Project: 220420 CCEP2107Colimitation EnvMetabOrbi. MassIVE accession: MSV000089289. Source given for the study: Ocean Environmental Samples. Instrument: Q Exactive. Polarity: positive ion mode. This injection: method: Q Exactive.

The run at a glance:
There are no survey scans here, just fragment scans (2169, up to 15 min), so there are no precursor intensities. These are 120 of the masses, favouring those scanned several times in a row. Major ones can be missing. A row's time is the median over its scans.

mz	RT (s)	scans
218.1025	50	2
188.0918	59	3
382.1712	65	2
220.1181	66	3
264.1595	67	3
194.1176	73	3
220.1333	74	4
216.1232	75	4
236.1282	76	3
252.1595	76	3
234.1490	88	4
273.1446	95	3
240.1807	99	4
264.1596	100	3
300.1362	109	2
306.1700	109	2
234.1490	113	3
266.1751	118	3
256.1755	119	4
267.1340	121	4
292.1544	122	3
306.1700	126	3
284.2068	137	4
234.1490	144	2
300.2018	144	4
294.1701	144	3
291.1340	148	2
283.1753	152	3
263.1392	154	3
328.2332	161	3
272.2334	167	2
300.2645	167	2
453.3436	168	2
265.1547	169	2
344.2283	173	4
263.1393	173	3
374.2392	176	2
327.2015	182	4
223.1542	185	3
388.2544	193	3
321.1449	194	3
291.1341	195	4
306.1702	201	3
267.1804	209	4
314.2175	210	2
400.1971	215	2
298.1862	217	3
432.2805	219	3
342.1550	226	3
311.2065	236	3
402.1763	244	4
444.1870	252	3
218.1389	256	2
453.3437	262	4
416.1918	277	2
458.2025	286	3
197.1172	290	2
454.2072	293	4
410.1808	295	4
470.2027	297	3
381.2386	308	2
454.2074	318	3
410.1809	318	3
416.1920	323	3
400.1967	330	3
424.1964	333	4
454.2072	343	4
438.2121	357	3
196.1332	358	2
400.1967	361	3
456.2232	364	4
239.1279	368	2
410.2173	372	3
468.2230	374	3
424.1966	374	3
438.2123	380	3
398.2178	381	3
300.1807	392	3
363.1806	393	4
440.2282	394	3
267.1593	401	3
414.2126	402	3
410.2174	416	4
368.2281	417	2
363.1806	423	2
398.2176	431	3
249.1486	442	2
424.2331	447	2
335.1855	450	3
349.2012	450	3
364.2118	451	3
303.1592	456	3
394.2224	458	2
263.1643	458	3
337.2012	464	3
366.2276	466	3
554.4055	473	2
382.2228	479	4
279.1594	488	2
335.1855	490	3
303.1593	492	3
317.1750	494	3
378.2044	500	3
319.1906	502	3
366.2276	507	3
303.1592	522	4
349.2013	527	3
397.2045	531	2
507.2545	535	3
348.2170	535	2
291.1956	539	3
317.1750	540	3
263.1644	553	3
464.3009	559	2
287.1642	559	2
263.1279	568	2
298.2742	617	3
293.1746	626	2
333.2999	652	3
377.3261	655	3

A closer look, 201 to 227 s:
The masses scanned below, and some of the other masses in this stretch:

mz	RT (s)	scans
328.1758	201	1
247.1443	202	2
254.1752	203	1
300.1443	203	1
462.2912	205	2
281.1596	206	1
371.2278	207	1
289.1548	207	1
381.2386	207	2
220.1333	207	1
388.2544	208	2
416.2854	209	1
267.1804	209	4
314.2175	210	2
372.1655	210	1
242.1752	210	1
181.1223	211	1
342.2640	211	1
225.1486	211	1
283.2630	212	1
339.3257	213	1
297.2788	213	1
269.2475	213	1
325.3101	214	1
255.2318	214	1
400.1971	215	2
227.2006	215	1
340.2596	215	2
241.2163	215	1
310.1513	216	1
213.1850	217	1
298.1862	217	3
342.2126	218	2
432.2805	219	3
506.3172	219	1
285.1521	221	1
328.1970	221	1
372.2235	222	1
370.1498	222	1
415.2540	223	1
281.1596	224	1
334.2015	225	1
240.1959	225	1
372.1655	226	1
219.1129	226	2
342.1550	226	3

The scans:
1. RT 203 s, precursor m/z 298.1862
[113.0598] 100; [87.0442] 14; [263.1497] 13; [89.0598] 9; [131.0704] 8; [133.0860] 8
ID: C12H28NO7+; most likely C12H24O7 as [M+NH4]+. No structure assigned. Estimated probability 0.96.
Candidates for C12H24O7 [M+NH4]+, with the chance of each: O=C(CCOCCOCCOCCO)OCCCO (in silico) (13%); none of these (87%)
Annotated peaks: 263.1497: C12H23O6+ (loss of H2O + NH3); 131.0704: C6H11O3+; 113.0598: C6H9O2+; 89.0598: C4H9O2+; 87.0442: C4H7O2+

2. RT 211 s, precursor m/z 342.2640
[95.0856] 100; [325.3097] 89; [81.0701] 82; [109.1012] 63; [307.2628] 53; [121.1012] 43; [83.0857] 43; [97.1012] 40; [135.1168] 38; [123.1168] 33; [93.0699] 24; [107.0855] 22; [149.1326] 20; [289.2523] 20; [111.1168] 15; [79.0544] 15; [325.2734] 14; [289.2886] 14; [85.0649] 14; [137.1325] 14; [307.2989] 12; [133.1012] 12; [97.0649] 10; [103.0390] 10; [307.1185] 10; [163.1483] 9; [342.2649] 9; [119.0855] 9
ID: C19H36NO4+; most likely C19H32O4 as [M+NH4]+. No structure assigned. Estimated probability 0.83.
Annotated peaks: 342.2649: precursor; 163.1483: C12H19+ (loss of C7H17NO4); 149.1326: C11H17+ (loss of C8H19NO4); 137.1325: C10H17+; 135.1168: C10H15+; 123.1168: C9H15+; 119.0855: C9H11+; 111.1168: C8H15+; 109.1012: C8H13+; 107.0855: C8H11+; 103.0390: C4H7O3+; 97.1012: C7H13+; 97.0649: C6H9O+; 95.0856: C7H11+; 93.0699: C7H9+; 85.0649: C5H9O+; 83.0857: C6H11+; 81.0701: C6H9+; 79.0544: C6H7+

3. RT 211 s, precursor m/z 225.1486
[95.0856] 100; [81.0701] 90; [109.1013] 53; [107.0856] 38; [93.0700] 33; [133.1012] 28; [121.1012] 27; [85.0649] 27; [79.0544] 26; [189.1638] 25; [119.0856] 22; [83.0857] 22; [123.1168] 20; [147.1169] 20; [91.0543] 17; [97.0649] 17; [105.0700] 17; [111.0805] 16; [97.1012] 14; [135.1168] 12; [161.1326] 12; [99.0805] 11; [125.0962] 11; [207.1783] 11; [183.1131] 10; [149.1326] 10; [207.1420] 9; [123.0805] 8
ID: Level 3: related to the [M+H-H2O]+ ion of Brassylic acid, O=C(O)CCCCCCCCCCCC(=O)O, with -H2 (-2.0157 Da). That gives C13H21O3+. The scaffold is a hypothesis.
Annotated peaks: 161.1326: C12H17+ (loss of CH2O2 + H2O); 149.1326: C11H17+ (loss of C2H4O3); 147.1169: C11H15+ (loss of C2H6O3); 135.1168: C10H15+ (loss of C3H6O3); 125.0962: C8H13O+ (loss of C5H8O2); 123.1168: C9H15+ (loss of C4H6O3); 123.0805: C8H11O+ (loss of C5H10O2); 119.0856: C9H11+ (loss of C4H10O3); 111.0805: C7H11O+ (loss of C6H10O2); 109.1013: C8H13+ (loss of C5H8O3); 107.0856: C8H11+ (loss of C5H10O3); 105.0700: C8H9+ (loss of C5H12O3); 99.0805: C6H11O+ (loss of C7H10O2); 97.1012: C7H13+ (loss of C6H8O3); 97.0649: C6H9O+ (loss of C7H12O2); 95.0856: C7H11+ (loss of C6H10O3); 93.0700: C7H9+ (loss of C6H12O3); 91.0543: C7H7+ (loss of C6H14O3); 85.0649: C5H9O+ (loss of C8H12O2); 83.0857: C6H11+ (loss of C7H10O3); 81.0701: C6H9+ (loss of C7H12O3); 79.0544: C6H7+ (loss of C7H14O3)

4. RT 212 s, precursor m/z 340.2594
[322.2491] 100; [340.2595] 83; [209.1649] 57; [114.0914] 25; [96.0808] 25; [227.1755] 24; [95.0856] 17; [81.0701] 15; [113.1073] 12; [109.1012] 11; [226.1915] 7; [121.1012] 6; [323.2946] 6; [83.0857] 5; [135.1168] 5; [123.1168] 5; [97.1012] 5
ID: Likely O=C1CCCCCNC(=O)CCCCCNC(=O)CCCCCN1 (C18H33N3O3, [M+H]+). Estimated probability 0.72. Class: Lactams.
Candidates for C18H33N3O3 [M+H]+, with the chance of each: O=C1CCCCCNC(=O)CCCCCNC(=O)CCCCCN1 (72%); none of these (28%)
Annotated peaks: 340.2595: precursor; 322.2491: C18H32N3O2+ (loss of H2O); 227.1755: C12H23N2O2+ (loss of C6H11NO); 226.1915: C12H24N3O+ (loss of C6H10O2); 209.1649: C12H21N2O+ (loss of C6H13NO2); 135.1168: C10H15+; 123.1168: C9H15+; 114.0914: C6H12NO+; 113.1073: C6H13N2+; 109.1012: C8H13+; 97.1012: C7H13+; 96.0808: C6H10N+; 95.0856: C7H11+; 83.0857: C6H11+; 81.0701: C6H9+

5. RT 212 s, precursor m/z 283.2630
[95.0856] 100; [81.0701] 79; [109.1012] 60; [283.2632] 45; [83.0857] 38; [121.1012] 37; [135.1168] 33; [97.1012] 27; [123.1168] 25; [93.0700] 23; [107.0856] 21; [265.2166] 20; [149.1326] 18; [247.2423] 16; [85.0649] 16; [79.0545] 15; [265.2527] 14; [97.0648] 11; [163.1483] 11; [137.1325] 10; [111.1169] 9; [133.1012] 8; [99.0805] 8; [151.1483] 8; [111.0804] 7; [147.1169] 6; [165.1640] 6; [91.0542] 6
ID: C18H34O2, [M+H]+: FA 18:1 or an isomer (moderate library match).
Annotated peaks: 283.2632: precursor; 265.2527: C18H33O+ (loss of H2O); 247.2423: C18H31+ (loss of 2 H2O); 151.1483: C11H19+ (loss of C7H16O2); 149.1326: C11H17+; 147.1169: C11H15+; 137.1325: C10H17+ (loss of C8H18O2); 135.1168: C10H15+; 123.1168: C9H15+ (loss of C9H20O2); 111.1169: C8H15+ (loss of C10H20O2); 111.0804: C7H11O+ (loss of C11H24O); 109.1012: C8H13+ (loss of C10H22O2); 107.0856: C8H11+; 99.0805: C6H11O+ (loss of C12H24O); 97.1012: C7H13+ (loss of C11H22O2); 97.0648: C6H9O+ (loss of C12H26O); 95.0856: C7H11+ (loss of C11H24O2); 93.0700: C7H9+; 85.0649: C5H9O+ (loss of C13H26O); 83.0857: C6H11+; 81.0701: C6H9+; 79.0545: C6H7+

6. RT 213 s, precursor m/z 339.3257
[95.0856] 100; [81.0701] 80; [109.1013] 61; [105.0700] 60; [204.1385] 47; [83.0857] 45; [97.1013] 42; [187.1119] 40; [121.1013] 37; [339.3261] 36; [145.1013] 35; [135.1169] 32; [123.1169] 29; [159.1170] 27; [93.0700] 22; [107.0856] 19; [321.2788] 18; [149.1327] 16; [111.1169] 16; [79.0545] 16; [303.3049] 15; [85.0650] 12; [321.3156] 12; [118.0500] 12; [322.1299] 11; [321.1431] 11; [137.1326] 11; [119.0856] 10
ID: C22H43O2+; most likely C22H42O2 as [M+H]+. No structure assigned. Estimated probability 0.70.
Annotated peaks: 339.3261: precursor; 321.3156: C22H41O+ (loss of H2O); 303.3049: C22H39+ (loss of 2 H2O); 149.1327: C11H17+; 137.1326: C10H17+; 135.1169: C10H15+; 123.1169: C9H15+; 119.0856: C9H11+; 111.1169: C8H15+; 109.1013: C8H13+; 107.0856: C8H11+; 105.0700: C8H9+; 97.1013: C7H13+; 95.0856: C7H11+; 93.0700: C7H9+; 85.0650: C5H9O+; 83.0857: C6H11+; 81.0701: C6H9+; 79.0545: C6H7+

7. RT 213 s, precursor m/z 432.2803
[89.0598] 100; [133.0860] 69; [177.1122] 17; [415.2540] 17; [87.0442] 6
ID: Likely Nonaethylene glycol, OCCOCCOCCOCCOCCOCCOCCOCCOCCO (C18H38O10, [M+NH4]+). Estimated probability 0.88. Class: Organooxygen compounds.
Candidates for C18H38O10 [M+NH4]+, with the chance of each: Nonaethylene glycol, OCCOCCOCCOCCOCCOCCOCCOCCOCCO (88%); none of these (12%)
Annotated peaks: 415.2540: C18H39O10+ (loss of NH3); 177.1122: C8H17O4+ from *CCOCCOCCOCCO; 89.0598: C4H9O2+ from *CCOCCO; 87.0442: C4H7O2+

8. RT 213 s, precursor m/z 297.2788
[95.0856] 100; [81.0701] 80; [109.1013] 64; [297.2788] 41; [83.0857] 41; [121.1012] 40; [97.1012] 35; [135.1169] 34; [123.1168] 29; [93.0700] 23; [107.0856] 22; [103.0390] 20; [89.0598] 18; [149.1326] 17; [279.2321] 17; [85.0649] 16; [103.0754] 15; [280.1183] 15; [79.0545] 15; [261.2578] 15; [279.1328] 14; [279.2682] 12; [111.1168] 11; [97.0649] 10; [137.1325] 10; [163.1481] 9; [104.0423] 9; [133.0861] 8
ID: Composition C19H37O2+; not identified further. Estimated probability 1.00.
Annotated peaks: 297.2788: precursor; 279.2682: C19H35O+ (loss of H2O); 261.2578: C19H33+ (loss of 2 H2O); 163.1481: C12H19+; 149.1326: C11H17+; 137.1325: C10H17+ (loss of C9H20O2); 135.1169: C10H15+; 123.1168: C9H15+ (loss of C10H22O2); 111.1168: C8H15+ (loss of C11H22O2); 109.1013: C8H13+ (loss of C11H24O2); 107.0856: C8H11+; 103.0754: C5H11O2+ (loss of C14H26); 97.1012: C7H13+; 97.0649: C6H9O+; 95.0856: C7H11+; 93.0700: C7H9+; 85.0649: C5H9O+; 83.0857: C6H11+; 81.0701: C6H9+; 79.0545: C6H7+

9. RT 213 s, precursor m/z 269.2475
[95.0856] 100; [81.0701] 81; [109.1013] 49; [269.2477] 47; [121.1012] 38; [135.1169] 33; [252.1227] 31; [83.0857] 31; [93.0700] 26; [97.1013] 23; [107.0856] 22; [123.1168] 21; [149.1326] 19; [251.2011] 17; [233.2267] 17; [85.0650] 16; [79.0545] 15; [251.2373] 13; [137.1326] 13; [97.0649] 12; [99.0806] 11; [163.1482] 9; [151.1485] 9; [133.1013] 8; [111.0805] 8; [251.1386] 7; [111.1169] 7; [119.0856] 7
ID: C17H33O2+; most likely C17H32O2 as [M+H]+. No structure assigned. Estimated probability 0.79.
Annotated peaks: 269.2477: precursor; 251.2373: C17H31O+ (loss of H2O); 233.2267: C17H29+ (loss of 2 H2O); 151.1485: C11H19+ (loss of C6H14O2); 137.1326: C10H17+ (loss of C7H16O2); 135.1169: C10H15+; 123.1168: C9H15+ (loss of C8H18O2); 119.0856: C9H11+; 111.1169: C8H15+ (loss of C9H18O2); 111.0805: C7H11O+ (loss of C10H22O); 109.1013: C8H13+ (loss of C9H20O2); 107.0856: C8H11+; 99.0806: C6H11O+ (loss of C11H22O); 97.1013: C7H13+ (loss of C10H20O2); 97.0649: C6H9O+ (loss of C11H24O); 95.0856: C7H11+ (loss of C10H22O2); 93.0700: C7H9+; 85.0650: C5H9O+ (loss of C12H24O); 83.0857: C6H11+ (loss of C11H22O2); 81.0701: C6H9+ (loss of C11H24O2); 79.0545: C6H7+

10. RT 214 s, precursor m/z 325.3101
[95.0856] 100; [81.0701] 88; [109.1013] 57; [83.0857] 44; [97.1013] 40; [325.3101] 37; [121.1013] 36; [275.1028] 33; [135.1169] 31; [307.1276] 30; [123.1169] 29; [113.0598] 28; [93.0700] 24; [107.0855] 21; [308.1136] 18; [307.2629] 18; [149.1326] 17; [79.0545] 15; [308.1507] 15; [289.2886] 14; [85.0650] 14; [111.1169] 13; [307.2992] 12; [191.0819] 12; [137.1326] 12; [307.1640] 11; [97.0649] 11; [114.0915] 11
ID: Composition C21H41O2+; not identified further. Estimated probability 1.00.
Annotated peaks: 325.3101: precursor; 307.2992: C21H39O+ (loss of H2O); 289.2886: C21H37+ (loss of 2 H2O); 149.1326: C11H17+; 137.1326: C10H17+ (loss of C11H24O2); 135.1169: C10H15+; 123.1169: C9H15+; 113.0598: C6H9O2+; 111.1169: C8H15+; 109.1013: C8H13+; 107.0855: C8H11+; 97.1013: C7H13+; 97.0649: C6H9O+; 95.0856: C7H11+; 93.0700: C7H9+; 85.0650: C5H9O+; 83.0857: C6H11+; 81.0701: C6H9+; 79.0545: C6H7+

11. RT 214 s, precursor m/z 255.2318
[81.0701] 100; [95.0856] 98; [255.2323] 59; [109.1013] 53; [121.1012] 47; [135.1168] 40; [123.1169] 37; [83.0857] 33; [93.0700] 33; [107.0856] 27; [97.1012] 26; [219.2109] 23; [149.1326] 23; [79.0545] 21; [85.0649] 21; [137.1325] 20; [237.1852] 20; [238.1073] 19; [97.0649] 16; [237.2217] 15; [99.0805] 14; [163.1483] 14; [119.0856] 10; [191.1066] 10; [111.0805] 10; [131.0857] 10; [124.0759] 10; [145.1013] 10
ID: Composition C16H31O2+; not identified further. Estimated probability 1.00.
Annotated peaks: 255.2323: precursor; 237.2217: C16H29O+ (loss of H2O); 219.2109: C16H27+ (loss of 2 H2O); 137.1325: C10H17+ (loss of C6H14O2); 135.1168: C10H15+; 123.1169: C9H15+ (loss of C7H16O2); 119.0856: C9H11+; 111.0805: C7H11O+ (loss of C9H20O); 109.1013: C8H13+ (loss of C8H18O2); 107.0856: C8H11+; 99.0805: C6H11O+ (loss of C10H20O); 97.1012: C7H13+ (loss of C9H18O2); 97.0649: C6H9O+ (loss of C10H22O); 95.0856: C7H11+ (loss of C9H20O2); 93.0700: C7H9+; 85.0649: C5H9O+ (loss of C11H22O); 83.0857: C6H11+ (loss of C10H20O2); 81.0701: C6H9+ (loss of C10H22O2); 79.0545: C6H7+

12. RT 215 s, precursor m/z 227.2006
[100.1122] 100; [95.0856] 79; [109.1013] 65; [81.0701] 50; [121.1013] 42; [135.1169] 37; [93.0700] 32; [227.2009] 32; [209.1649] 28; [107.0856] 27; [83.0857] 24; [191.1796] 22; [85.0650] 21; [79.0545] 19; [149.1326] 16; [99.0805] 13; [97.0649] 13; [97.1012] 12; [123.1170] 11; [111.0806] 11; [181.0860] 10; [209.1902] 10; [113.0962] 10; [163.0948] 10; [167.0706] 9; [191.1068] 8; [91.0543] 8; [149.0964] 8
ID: C14H27O2+; most likely C14H26O2 as [M+H]+. No structure assigned. Estimated probability 0.93.
Annotated peaks: 227.2009: precursor; 209.1902: C14H25O+ (loss of H2O); 191.1796: C14H23+ (loss of 2 H2O); 149.1326: C11H17+; 123.1170: C9H15+ (loss of C5H12O2); 113.0962: C7H13O+ (loss of C7H14O); 111.0806: C7H11O+ (loss of C7H16O); 109.1013: C8H13+ (loss of C6H14O2); 107.0856: C8H11+; 99.0805: C6H11O+ (loss of C8H16O); 97.1012: C7H13+ (loss of C7H14O2); 97.0649: C6H9O+ (loss of C8H18O); 95.0856: C7H11+ (loss of C7H16O2); 93.0700: C7H9+; 91.0543: C7H7+; 85.0650: C5H9O+ (loss of C9H18O); 83.0857: C6H11+ (loss of C8H16O2); 81.0701: C6H9+ (loss of C8H18O2); 79.0545: C6H7+

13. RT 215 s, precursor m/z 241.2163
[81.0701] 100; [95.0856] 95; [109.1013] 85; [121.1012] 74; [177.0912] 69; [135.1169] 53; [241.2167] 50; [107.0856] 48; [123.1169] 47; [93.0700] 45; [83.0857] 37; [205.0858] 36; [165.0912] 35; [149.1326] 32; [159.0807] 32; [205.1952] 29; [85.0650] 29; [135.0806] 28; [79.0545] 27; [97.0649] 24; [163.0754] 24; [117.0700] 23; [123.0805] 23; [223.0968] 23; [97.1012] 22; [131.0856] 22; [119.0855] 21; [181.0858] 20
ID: Composition C15H29O2+; not identified further. Estimated probability 0.99.
Candidates for C15H28O2 [M+H]+, with the chance of each: CC(C)(O)C1CCC2(C)CCCC(C)(O)C2C1 (9%); Cyclonerodiol, CC(C)=CCCC(C)(O)C1CCC(C)(O)C1C (5%); Citrantifidiol, CC(C)=CCCC1CCC(C)(O)C(C)C1(C)O (4%); CC1CCC2C1CC(C(C)(C)O)CCC2(C)O (3%); none of these (79%)
Annotated peaks: 241.2167: precursor; 205.1952: C15H25+ (loss of 2 H2O); 123.1169: C9H15+ (loss of C6H14O2); 123.0805: C8H11O+; 119.0855: C9H11+; 109.1013: C8H13+ (loss of C7H16O2); 107.0856: C8H11+; 97.1012: C7H13+ (loss of C8H16O2); 97.0649: C6H9O+ (loss of C9H20O); 95.0856: C7H11+ (loss of C8H18O2); 93.0700: C7H9+; 85.0650: C5H9O+ (loss of C10H20O); 83.0857: C6H11+ (loss of C9H18O2); 81.0701: C6H9+ (loss of C9H20O2); 79.0545: C6H7+

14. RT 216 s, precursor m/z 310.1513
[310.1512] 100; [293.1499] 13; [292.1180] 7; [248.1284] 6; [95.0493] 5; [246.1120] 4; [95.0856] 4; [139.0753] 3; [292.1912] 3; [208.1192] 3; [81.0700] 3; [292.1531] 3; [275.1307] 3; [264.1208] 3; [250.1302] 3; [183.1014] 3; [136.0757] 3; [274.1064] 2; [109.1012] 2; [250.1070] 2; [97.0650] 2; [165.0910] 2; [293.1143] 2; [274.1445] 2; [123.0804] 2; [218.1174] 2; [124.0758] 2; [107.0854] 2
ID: Reads as calcium adduct ion (CaC15H28NOS+). Estimated probability 0.53.

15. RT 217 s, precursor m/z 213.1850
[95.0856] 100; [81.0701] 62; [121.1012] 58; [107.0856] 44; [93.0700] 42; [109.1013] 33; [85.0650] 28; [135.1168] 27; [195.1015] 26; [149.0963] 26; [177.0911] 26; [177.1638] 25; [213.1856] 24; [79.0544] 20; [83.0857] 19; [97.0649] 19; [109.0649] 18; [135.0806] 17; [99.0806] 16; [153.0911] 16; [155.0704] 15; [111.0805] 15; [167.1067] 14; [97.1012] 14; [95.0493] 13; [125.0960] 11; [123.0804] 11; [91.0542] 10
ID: C13H25O2+; most likely C13H24O2 as [M+H]+. No structure assigned. Estimated probability 0.87.
Annotated peaks: 213.1856: precursor; 177.1638: C13H21+ (loss of 2 H2O); 135.1168: C10H15+; 125.0960: C8H13O+ (loss of C5H12O); 111.0805: C7H11O+ (loss of C6H14O); 109.1013: C8H13+ (loss of C5H12O2); 109.0649: C7H9O+; 107.0856: C8H11+; 99.0806: C6H11O+ (loss of C7H14O); 97.1012: C7H13+ (loss of C6H12O2); 97.0649: C6H9O+ (loss of C7H16O); 95.0856: C7H11+ (loss of C6H14O2); 95.0493: C6H7O+; 93.0700: C7H9+; 91.0542: C7H7+; 85.0650: C5H9O+ (loss of C8H16O); 83.0857: C6H11+ (loss of C7H14O2); 81.0701: C6H9+ (loss of C7H16O2); 79.0544: C6H7+

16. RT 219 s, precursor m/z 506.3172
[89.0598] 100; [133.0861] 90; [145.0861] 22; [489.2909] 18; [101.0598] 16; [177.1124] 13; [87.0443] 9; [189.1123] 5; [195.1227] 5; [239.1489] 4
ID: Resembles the [M+NH4]+ spectrum of undecaethylene glycol (OCCOCCOCCOCCOCCOCCOCCOCCOCCOCCOCCO, m/z 520.3328); the precursor differs by -CH2. Formula C21H44O12, [M+NH4]+. The formula is firmer than the structure.
Annotated peaks: 489.2909: C21H45O12+ (loss of NH3); 177.1124: C8H17O4+; 89.0598: C4H9O2+; 87.0443: C4H7O2+

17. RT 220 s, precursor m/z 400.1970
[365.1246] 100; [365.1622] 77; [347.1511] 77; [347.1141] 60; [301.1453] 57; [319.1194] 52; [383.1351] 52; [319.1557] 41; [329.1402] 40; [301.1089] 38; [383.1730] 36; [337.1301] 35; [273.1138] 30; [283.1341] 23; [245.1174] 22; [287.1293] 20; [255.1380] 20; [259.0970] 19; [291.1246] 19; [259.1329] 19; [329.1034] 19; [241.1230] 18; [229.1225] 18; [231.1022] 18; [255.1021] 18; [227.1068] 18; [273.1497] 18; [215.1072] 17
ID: Composition C19H30NO8+; not identified further. A better scan would help confirm this.

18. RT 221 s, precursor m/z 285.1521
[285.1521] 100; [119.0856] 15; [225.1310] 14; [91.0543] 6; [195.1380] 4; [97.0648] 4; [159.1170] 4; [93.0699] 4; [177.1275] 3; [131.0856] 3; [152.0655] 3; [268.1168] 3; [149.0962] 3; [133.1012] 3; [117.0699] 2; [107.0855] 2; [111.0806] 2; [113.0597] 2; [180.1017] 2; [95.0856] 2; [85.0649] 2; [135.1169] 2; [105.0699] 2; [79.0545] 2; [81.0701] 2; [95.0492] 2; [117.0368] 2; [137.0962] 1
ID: Best ion formula, uncertain: C15H25O3S+. Estimated probability 0.85.
Annotated peaks: 285.1521: precursor; 225.1310: C13H21OS+ (loss of C2H4O2); 195.1380: C12H19O2+ (loss of C3H6OS); 177.1275: C12H17O+ (loss of C3H8O2S); 159.1170: C12H15+; 152.0655: C9H12S+•; 149.0962: C10H13O+ (loss of C5H12O2S); 137.0962: C9H13O+ (loss of C6H12O2S); 135.1169: C10H15+ (loss of C5H10O3S); 131.0856: C10H11+; 119.0856: C9H11+ (loss of C6H14O3S); 117.0699: C9H9+; 117.0368: C5H9OS+ (loss of C10H16O2); 113.0597: C6H9O2+ (loss of C9H16OS); 111.0806: C7H11O+ (loss of C8H14O2S); 107.0855: C8H11+ (loss of C7H14O3S); 105.0699: C8H9+ (loss of C7H16O3S); 97.0648: C6H9O+ (loss of C9H16O2S); 95.0856: C7H11+ (loss of C8H14O3S); 95.0492: C6H7O+ (loss of C9H18O2S); 93.0699: C7H9+ (loss of C8H16O3S); 91.0543: C7H7+ (loss of C8H18O3S); 85.0649: C5H9O+; 81.0701: C6H9+; 79.0545: C6H7+

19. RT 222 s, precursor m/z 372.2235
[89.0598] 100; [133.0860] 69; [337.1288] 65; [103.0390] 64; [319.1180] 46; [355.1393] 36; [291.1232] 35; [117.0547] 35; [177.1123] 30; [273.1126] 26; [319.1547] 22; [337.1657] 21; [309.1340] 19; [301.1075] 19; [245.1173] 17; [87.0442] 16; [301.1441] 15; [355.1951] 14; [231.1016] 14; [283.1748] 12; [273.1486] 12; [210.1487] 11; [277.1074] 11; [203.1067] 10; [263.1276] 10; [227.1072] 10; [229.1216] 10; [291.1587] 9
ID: By mass alone: 117.0547 C5H9O3+, 103.0390 C4H7O3+, 89.0598 C4H9O2+, 87.0442 C4H7O2+. Commonly read as 89.0598 (polyethylene glycol unit), though other structures fit.

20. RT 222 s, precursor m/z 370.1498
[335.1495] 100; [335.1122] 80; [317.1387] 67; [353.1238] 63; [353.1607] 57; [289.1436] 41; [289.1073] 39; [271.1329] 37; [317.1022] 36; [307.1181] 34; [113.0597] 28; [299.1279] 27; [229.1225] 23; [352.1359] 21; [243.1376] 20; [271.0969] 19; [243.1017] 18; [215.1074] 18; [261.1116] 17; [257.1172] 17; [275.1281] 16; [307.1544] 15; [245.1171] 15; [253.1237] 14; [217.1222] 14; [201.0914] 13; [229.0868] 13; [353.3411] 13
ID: C17H24NO8+; most likely C17H20O8 as [M+NH4]+. No structure assigned. Estimated probability 0.87.
Annotated peaks: 353.1238: C17H21O8+ (loss of NH3); 335.1122: C17H19O7+ (loss of H2O + NH3); 317.1022: C17H17O6+ (loss of 2 H2O + NH3); 307.1181: C16H19O6+ (loss of CH5NO2); 289.1073: C16H17O5+; 275.1281: C16H19O4+ (loss of CH5NO4); 271.0969: C16H15O4+; 261.1116: C15H17O4+ (loss of C2H7NO4); 257.1172: C16H17O3+; 245.1171: C15H17O3+ (loss of C2H7NO5); 243.1376: C16H19O2+ (loss of CH5NO6); 243.1017: C15H15O3+; 229.1225: C15H17O2+ (loss of C2H7NO6); 229.0868: C14H13O3+; 217.1222: C14H17O2+ (loss of C3H7NO6); 215.1074: C14H15O2+ (loss of C3H9NO6); 201.0914: C13H13O2+ (loss of C4H11NO6); 113.0597: C6H9O2+

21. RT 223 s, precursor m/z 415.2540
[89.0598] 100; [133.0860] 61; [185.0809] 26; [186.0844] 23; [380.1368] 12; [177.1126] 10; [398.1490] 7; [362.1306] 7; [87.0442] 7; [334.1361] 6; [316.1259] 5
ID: Appears at about the same time as scan 7, and together they fit one molecule, C18H38O10, as [M+NH4]+ there and [M+H]+ here. Likely Nonaethylene glycol, OCCOCCOCCOCCOCCOCCOCCOCCOCCO (C18H38O10, [M+H]+). Estimated probability 0.83.
Candidates for C18H38O10 [M+H]+, with the chance of each: Nonaethylene glycol, OCCOCCOCCOCCOCCOCCOCCOCCOCCO (83%); OCCOCCOCCOCCOCCOCC(O)CCC(CO)(CO)CO (3%); none of these (14%)
Annotated peaks: 185.0809: C9H13O4+; 177.1126: C8H17O4+ from *CCOCCOCCOCCO; 89.0598: C4H9O2+ from *CCOCCO; 87.0442: C4H7O2+

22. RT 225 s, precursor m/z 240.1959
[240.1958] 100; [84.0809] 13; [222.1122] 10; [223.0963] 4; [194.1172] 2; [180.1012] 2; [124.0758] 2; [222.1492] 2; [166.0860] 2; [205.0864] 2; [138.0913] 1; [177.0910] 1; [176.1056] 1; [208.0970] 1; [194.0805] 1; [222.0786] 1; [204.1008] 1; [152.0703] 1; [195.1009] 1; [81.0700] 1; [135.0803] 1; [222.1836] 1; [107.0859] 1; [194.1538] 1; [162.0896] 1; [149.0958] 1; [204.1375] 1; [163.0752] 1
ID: Best ion formula, uncertain: C14H26NO2+. May be an in-source fragment.

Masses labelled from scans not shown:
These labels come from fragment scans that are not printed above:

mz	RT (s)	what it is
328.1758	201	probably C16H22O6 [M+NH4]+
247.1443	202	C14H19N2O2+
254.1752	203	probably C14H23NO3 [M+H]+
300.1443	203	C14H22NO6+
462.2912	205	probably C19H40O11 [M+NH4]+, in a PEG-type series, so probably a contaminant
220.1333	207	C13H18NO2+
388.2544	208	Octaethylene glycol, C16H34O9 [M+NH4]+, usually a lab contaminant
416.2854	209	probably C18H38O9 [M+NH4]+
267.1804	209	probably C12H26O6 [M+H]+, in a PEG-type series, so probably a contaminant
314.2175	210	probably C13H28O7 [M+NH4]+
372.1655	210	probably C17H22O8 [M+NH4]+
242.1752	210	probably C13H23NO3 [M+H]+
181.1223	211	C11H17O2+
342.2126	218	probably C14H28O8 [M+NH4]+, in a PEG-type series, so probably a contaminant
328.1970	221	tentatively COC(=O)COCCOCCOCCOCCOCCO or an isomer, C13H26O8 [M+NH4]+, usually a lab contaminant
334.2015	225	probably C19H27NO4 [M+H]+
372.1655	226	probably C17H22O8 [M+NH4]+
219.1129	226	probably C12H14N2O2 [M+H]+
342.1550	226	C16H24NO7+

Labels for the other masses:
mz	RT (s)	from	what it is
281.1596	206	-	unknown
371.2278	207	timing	probably [M+H]+ of the molecule that gives 388.2544 (Octaethylene glycol), usually a lab contaminant
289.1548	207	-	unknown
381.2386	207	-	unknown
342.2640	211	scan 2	probably C19H32O4 [M+NH4]+
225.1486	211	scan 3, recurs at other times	C13H21O3+ (perhaps background, or a peak's tail)
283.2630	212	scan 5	tentatively FA 18:1 or an isomer, C18H34O2 [M+H]+
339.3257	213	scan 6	probably C22H42O2 [M+H]+
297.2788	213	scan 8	C19H37O2+
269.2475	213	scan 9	probably C17H32O2 [M+H]+
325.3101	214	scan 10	C21H41O2+
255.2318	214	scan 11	C16H31O2+
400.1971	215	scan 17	probably C19H30NO8+
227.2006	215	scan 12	probably C14H26O2 [M+H]+
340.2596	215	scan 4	likely O=C1CCCCCNC(=O)CCCCCNC(=O)CCCCCN1, C18H33N3O3 [M+H]+, usually a lab contaminant
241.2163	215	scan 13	C15H29O2+
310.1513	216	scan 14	probably a calcium adduct ion
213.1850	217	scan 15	probably C13H24O2 [M+H]+
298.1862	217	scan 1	probably C12H24O7 [M+NH4]+, in a PEG-type series, so probably a contaminant
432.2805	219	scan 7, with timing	probably [M+NH4]+ of the molecule that gives 415.2540 (likely Nonaethylene glycol), usually a lab contaminant
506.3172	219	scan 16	probably C21H44O12 [M+NH4]+, in a PEG-type series, so probably a contaminant
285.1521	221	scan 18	tentatively C15H25O3S+
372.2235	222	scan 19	unknown
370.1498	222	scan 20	probably C17H20O8 [M+NH4]+
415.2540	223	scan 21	likely Nonaethylene glycol, C18H38O10 [M+H]+, usually a lab contaminant
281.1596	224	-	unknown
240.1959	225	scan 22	tentatively C14H26NO2+

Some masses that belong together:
- At 208 s, 2 masses probably come from one molecule, Octaethylene glycol (C16H34O9), usually a lab contaminant: 388.2544 [M+NH4]+ and 371.2278 [M+H]+.
- At 223 s, 2 masses probably come from one molecule, likely Nonaethylene glycol (C18H38O10), usually a lab contaminant: 415.2540 [M+H]+ and 432.2805 [M+NH4]+.